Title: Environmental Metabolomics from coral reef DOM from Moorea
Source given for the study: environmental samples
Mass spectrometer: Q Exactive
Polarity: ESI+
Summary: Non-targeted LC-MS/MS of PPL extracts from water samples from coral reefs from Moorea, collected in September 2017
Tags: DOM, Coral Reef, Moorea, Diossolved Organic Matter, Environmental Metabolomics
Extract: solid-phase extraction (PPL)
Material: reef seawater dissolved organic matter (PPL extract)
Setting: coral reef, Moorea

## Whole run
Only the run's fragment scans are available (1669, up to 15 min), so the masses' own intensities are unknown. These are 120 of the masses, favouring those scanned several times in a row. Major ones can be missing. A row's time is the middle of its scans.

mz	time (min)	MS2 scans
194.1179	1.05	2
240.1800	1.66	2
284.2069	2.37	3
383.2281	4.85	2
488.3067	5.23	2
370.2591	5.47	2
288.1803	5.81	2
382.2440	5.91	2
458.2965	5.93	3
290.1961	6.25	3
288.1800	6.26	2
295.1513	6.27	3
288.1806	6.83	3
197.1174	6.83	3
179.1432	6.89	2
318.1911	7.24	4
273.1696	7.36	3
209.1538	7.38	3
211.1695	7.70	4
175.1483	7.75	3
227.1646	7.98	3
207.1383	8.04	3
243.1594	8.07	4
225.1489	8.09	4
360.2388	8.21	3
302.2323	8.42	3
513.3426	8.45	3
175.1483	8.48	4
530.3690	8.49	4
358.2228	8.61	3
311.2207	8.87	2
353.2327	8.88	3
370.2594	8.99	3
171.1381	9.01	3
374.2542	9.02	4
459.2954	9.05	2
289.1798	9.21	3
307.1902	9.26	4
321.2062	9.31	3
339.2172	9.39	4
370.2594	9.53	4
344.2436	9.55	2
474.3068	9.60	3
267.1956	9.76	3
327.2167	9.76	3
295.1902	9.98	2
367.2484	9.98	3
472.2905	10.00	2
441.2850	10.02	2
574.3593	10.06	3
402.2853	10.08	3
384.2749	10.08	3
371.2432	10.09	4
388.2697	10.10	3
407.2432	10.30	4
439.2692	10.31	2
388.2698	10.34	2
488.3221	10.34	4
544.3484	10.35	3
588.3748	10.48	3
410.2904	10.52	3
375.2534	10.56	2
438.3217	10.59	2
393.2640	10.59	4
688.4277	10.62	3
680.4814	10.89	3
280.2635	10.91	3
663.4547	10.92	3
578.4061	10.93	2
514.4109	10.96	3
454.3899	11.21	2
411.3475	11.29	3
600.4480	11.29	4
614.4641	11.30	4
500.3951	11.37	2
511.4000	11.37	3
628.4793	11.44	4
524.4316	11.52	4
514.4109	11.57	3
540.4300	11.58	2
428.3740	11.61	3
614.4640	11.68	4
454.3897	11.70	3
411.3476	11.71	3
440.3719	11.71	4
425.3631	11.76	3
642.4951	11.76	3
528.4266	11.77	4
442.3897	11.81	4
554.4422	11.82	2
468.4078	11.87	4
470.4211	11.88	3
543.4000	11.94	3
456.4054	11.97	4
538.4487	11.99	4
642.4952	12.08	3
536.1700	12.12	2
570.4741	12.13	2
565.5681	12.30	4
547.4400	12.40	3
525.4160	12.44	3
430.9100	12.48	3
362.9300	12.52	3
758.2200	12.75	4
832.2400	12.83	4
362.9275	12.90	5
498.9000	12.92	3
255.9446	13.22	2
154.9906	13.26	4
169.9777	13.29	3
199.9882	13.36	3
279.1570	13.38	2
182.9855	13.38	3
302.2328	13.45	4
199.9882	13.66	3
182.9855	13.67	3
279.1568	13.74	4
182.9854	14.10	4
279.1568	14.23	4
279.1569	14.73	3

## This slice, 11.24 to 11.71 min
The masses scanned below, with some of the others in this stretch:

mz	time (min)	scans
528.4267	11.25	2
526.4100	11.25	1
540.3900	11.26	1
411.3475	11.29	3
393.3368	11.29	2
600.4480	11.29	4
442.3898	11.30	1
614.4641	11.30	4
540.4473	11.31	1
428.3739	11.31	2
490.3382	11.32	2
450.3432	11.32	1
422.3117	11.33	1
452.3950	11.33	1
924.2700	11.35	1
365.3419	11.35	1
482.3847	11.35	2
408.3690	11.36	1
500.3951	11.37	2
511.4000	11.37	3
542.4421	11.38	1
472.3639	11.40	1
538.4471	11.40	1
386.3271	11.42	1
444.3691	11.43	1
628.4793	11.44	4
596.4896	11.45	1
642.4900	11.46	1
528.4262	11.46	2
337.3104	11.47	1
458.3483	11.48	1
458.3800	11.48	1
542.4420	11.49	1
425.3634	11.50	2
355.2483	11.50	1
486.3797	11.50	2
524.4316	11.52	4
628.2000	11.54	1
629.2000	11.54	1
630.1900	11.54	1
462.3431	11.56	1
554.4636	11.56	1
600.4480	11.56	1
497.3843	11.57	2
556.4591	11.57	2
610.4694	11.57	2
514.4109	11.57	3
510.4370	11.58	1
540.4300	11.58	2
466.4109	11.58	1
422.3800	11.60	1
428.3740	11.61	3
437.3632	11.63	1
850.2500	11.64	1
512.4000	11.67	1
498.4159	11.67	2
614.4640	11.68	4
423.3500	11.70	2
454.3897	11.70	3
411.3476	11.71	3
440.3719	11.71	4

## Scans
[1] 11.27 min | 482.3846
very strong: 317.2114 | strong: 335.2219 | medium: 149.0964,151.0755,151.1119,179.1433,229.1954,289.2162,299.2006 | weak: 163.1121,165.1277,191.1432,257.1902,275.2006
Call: Tentative composition C28H52NO5+. Much of the strong signal is not assigned to this ion.

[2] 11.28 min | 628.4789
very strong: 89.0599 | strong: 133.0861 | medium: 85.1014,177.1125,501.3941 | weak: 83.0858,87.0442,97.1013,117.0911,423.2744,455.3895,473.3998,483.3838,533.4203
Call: Small ions: 133.0861 C6H13O3+, 117.0911 C6H13O2+, 89.0599 C4H9O2+, 85.1014 C6H13+, 83.0858 C6H11+. Commonly read as 133.0861 (polyethylene glycol unit), 89.0599 (polyethylene glycol unit), though other structures fit.

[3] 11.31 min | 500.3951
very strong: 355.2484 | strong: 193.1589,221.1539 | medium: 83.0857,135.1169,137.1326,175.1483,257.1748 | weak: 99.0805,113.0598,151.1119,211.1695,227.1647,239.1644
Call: Ion formula C28H54NO6+; adduct and structure open. (p = 0.96)

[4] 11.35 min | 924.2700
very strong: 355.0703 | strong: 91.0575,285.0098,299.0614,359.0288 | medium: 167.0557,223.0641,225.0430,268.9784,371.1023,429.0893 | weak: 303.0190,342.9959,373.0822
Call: Likely siloxane background ion. (p = 0.95)

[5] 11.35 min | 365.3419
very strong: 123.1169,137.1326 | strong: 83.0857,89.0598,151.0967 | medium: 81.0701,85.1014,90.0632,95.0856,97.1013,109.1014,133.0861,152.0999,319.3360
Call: Ion formula C24H45O2+; adduct and structure open. (p = 1.00)

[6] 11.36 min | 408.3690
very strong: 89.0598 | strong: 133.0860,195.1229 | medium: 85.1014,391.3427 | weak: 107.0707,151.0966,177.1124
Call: [M+NH4]+ of C22H46O5; a weak lead is 2-[2-[2-(2-tetradecoxyethoxy)ethoxy]ethoxy]ethanol, CCCCCCCCCCCCCCOCCOCCOCCOCCO or something close to it. (p = 0.69) Likely class: Organooxygen compounds.

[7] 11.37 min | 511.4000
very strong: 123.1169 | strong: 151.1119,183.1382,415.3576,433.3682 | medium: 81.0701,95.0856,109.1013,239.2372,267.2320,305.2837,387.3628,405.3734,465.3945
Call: Assigned ions: 433.3682 C28H49O3+, 415.3576 C28H47O2+, 305.2837 C21H37O+, 239.2372 C16H31O+, 183.1382 C11H19O2+, 109.1013 C8H13+. Likely formula C30H54O6 ([M+H]+, ion C30H55O6+). (p = 0.96)

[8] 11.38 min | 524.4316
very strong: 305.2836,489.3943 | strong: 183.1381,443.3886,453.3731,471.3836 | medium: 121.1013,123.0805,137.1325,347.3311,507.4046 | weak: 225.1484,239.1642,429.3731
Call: Assigned ions: 489.3943 C31H53O4+, 471.3836 C31H51O3+, 305.2836 C21H37O+. Likely formula C31H54O5 ([M+NH4]+, ion C31H58NO5+). (p = 0.95)

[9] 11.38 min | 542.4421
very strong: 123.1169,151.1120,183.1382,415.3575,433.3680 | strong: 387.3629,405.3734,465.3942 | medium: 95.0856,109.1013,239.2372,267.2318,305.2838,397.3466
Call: Likely formula C31H56O6 ([M+NH4]+, ion C31H60NO6+). (p = 0.99)

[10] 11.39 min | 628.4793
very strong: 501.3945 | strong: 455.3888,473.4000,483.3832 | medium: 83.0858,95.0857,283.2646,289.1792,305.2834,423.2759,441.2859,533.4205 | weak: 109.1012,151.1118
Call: Likely formula C35H62O8 ([M+NH4]+, ion C35H66NO8+). (p = 0.95)

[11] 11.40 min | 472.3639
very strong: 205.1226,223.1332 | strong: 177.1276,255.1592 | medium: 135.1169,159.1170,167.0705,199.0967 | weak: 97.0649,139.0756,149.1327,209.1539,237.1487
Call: Likely formula C26H46O6 ([M+NH4]+, ion C26H50NO6+). (p = 0.98)

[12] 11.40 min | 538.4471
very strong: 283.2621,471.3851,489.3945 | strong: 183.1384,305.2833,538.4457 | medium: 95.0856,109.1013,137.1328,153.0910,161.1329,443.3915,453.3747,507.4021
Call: Likely formula C32H56O5 ([M+NH4]+, ion C32H60NO5+). (p = 0.83)

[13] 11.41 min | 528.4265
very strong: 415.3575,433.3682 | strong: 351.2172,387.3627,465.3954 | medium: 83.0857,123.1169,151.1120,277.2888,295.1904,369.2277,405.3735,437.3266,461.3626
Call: Likely formula C30H54O6 ([M+NH4]+, ion C30H58NO6+). (p = 0.96) Likely class: Fatty Acyls.

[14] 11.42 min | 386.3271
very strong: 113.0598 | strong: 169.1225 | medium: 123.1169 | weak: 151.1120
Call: Fragment formulas: 169.1225 C10H17O2+, 113.0598 C6H9O2+. Tentative composition C22H44NO4+. (p = 0.69)

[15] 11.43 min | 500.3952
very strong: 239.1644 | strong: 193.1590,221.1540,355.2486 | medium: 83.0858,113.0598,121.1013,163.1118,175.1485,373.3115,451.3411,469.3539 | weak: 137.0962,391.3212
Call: Likely formula C28H50O6 ([M+NH4]+, ion C28H54NO6+). (p = 0.98)

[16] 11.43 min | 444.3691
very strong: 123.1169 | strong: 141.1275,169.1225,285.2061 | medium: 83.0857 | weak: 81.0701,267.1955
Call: Tentative composition C25H50NO5+. (p = 0.85)

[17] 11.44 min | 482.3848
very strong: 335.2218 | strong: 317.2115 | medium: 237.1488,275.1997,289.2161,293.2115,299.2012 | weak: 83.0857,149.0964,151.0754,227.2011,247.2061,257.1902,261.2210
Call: Fragments: 293.2115 C18H29O3+, 237.1488 C14H21O3+, 227.2011 C14H27O2+, 151.0754 C9H11O2+. Tentative composition C28H52NO5+. Much of the strong signal is not assigned to this ion.

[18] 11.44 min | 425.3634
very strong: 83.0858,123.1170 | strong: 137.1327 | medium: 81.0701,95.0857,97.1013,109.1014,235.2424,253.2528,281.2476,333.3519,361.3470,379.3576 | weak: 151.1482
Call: Fragments: 333.3519 C24H45+, 137.1327 C10H17+, 83.0858 C6H11+. Ion formula C26H49O4+; adduct and structure open. (p = 1.00)

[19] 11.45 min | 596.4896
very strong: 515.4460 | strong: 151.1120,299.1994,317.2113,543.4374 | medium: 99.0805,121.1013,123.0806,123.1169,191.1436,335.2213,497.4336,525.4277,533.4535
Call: Tentative composition C35H66NO6+. (p = 0.54).
Ranked candidates for C35H62O6 [M+NH4]+:
- Corossolone, CCCCCCCCCCCCC(O)C1CCC(C(O)CCCCC(=O)CCCCCCCC2=CC(C)OC2=O)O1 (0.08)
- CCCCCCCCCCCCC(O)C1CCC(C(O)CCC=CCCCCCCC2CC(CC(C)=O)C(=O)O2)O1 (0.06)
- CCCCCCCCCC(O)C1CCC(C2CCC(CCCCCCCCCCC(O)CC3=CC(C)OC3=O)O2)O1 (0.04)
- none of these (0.82)

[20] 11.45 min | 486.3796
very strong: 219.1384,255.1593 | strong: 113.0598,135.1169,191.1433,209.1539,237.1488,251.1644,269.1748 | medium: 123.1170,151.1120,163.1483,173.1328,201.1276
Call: Likely formula C27H48O6 ([M+NH4]+, ion C27H52NO6+). (p = 0.91)

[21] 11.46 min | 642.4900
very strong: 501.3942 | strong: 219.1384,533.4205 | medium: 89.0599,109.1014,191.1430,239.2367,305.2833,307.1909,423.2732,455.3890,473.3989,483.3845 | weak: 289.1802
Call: Small ions: 109.1014 C8H13+, 89.0599 C4H9O2+.

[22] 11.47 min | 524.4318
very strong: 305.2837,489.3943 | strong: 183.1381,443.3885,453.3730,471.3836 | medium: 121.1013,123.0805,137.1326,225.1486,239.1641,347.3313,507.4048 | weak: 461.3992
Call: Likely formula C31H54O5 ([M+NH4]+, ion C31H58NO5+). (p = 0.95)

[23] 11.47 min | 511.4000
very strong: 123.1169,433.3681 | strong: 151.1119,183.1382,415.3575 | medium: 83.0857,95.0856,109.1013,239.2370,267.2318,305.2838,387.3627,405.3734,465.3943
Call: Fragment formulas: 433.3681 C28H49O3+, 183.1382 C11H19O2+. Likely formula C30H54O6 ([M+H]+, ion C30H55O6+). (p = 0.96)

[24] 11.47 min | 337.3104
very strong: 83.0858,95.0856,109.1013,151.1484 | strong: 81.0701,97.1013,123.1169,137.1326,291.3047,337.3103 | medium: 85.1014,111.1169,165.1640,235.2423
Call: Ion formula C22H41O2+; adduct and structure open. (p = 1.00)

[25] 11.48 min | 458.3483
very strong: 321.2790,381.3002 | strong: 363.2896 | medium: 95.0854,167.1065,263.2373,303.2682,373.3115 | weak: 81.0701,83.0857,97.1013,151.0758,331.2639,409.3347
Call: Fragment formulas: 381.3002 C23H41O4+, 363.2896 C23H39O3+, 321.2790 C21H37O2+, 167.1065 C10H15O2+. Likely formula C25H44O6 ([M+NH4]+, ion C25H48NO6+). (p = 0.96)

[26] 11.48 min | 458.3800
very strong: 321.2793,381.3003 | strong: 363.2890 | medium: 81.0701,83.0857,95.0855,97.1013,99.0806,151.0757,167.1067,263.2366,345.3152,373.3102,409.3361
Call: Small ions: 99.0806 C6H11O+, 97.1013 C7H13+, 95.0855 C7H11+, 83.0857 C6H11+, 81.0701 C6H9+.

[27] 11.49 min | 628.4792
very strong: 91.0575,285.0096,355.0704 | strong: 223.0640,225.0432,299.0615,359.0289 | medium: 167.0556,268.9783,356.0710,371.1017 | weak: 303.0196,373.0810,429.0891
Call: Likely formula C35H62O8 ([M+NH4]+, ion C35H66NO8+). Much of the strong signal is not assigned to this ion.

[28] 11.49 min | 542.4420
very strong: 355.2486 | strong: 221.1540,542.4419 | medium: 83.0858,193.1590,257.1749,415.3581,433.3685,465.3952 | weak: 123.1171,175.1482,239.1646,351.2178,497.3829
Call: Peaks explained: 433.3685 C28H49O3+, 355.2486 C20H35O5+, 221.1540 C14H21O2+, 193.1590 C13H21O+. Tentative composition C31H60NO6+. (p = 0.77)

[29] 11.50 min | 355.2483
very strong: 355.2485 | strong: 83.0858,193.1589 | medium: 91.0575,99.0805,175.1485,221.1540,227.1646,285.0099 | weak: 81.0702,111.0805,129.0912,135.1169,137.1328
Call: Ion formula C20H35O5+; adduct and structure open. (p = 0.97)

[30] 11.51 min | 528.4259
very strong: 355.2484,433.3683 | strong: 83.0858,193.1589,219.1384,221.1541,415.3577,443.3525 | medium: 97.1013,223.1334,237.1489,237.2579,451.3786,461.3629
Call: Peaks explained: 433.3683 C28H49O3+, 415.3577 C28H47O2+, 355.2484 C20H35O5+. Ion formula C30H58NO6+; adduct and structure open. (p = 1.00)

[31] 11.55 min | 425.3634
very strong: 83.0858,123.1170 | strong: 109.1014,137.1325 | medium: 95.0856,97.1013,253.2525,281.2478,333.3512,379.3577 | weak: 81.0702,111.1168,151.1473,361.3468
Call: Likely formula C26H48O4 ([M+H]+, ion C26H49O4+). (p = 0.89)

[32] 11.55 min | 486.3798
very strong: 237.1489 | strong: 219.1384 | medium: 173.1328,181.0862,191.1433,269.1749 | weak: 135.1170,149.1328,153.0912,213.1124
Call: Likely formula C27H48O6 ([M+NH4]+, ion C27H52NO6+). (p = 0.99)

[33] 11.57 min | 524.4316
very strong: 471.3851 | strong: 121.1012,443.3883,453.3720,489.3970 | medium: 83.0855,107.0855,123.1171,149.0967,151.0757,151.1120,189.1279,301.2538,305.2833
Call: Likely formula C31H54O5 ([M+NH4]+, ion C31H58NO5+). (p = 0.98)

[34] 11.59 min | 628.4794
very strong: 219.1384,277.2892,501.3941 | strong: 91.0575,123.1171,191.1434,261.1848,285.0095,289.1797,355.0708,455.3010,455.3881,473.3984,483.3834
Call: Likely formula C35H62O8 ([M+NH4]+, ion C35H66NO8+). This scan alone may not settle the call. (p = 0.85)

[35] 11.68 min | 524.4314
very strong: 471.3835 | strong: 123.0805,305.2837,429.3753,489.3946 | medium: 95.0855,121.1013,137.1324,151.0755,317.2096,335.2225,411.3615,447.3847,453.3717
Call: Likely formula C31H54O5 ([M+NH4]+, ion C31H58NO5+). (p = 0.95)

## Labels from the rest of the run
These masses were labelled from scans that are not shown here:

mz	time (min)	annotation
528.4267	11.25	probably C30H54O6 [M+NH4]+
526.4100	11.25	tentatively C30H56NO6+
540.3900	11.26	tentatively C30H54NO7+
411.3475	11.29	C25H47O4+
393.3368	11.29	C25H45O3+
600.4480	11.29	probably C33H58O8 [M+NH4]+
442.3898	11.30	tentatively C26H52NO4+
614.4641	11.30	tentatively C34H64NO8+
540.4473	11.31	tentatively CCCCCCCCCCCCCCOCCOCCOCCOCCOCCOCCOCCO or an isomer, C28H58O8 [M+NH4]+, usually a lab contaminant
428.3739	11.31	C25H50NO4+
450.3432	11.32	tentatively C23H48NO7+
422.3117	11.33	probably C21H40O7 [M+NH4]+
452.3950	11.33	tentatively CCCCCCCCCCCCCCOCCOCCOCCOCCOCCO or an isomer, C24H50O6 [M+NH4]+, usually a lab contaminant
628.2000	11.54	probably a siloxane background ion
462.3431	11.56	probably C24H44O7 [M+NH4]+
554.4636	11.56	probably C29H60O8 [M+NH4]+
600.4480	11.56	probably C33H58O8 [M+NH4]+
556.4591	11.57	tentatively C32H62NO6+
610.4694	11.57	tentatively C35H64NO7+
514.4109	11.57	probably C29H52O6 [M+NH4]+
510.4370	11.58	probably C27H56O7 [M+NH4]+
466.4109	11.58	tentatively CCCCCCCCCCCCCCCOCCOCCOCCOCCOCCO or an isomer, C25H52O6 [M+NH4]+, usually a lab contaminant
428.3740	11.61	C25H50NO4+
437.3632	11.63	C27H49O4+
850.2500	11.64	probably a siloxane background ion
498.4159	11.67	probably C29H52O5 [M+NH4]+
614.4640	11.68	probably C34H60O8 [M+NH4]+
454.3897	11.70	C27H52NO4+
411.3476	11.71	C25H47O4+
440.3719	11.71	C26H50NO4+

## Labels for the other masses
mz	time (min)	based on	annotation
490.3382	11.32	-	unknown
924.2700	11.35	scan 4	probably a siloxane background ion
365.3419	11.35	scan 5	C24H45O2+
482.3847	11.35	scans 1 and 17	tentatively C28H52NO5+ (the spectrum may be mixed)
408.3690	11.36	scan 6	tentatively 2-[2-[2-(2-tetradecoxyethoxy)ethoxy]ethoxy]ethanol or an isomer, C22H46O5 [M+NH4]+, usually a lab contaminant
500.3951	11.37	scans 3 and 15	probably C28H50O6 [M+NH4]+
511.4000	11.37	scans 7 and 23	probably C30H54O6 [M+H]+
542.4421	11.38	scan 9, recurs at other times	probably C31H56O6 [M+NH4]+ (perhaps background, or a peak's tail)
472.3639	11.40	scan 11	probably C26H46O6 [M+NH4]+
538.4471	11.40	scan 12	probably C32H56O5 [M+NH4]+
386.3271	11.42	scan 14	tentatively C22H44NO4+
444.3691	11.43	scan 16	tentatively C25H50NO5+
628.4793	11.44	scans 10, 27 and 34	probably C35H62O8 [M+NH4]+
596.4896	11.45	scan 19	tentatively C35H66NO6+
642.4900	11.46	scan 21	unknown
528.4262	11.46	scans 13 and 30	probably C30H54O6 [M+NH4]+
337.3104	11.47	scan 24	C22H41O2+
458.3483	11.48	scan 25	probably C25H44O6 [M+NH4]+
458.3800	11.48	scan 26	unknown
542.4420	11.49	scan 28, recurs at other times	tentatively C31H60NO6+ (perhaps background, or a peak's tail)
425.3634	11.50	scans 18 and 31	probably C26H48O4 [M+H]+
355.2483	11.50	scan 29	C20H35O5+
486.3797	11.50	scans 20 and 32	probably C27H48O6 [M+NH4]+
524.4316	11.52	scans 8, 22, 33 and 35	probably C31H54O5 [M+NH4]+
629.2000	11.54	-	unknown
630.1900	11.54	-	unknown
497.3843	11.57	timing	probably [M+H]+ of the molecule that gives 514.4109 (C29H52O6)
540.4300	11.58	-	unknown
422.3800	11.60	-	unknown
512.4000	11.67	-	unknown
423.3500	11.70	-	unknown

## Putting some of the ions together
- At 11.57 min, 2 masses probably come from one molecule, C29H52O6: 514.4109 [M+NH4]+ and 497.3843 [M+H]+.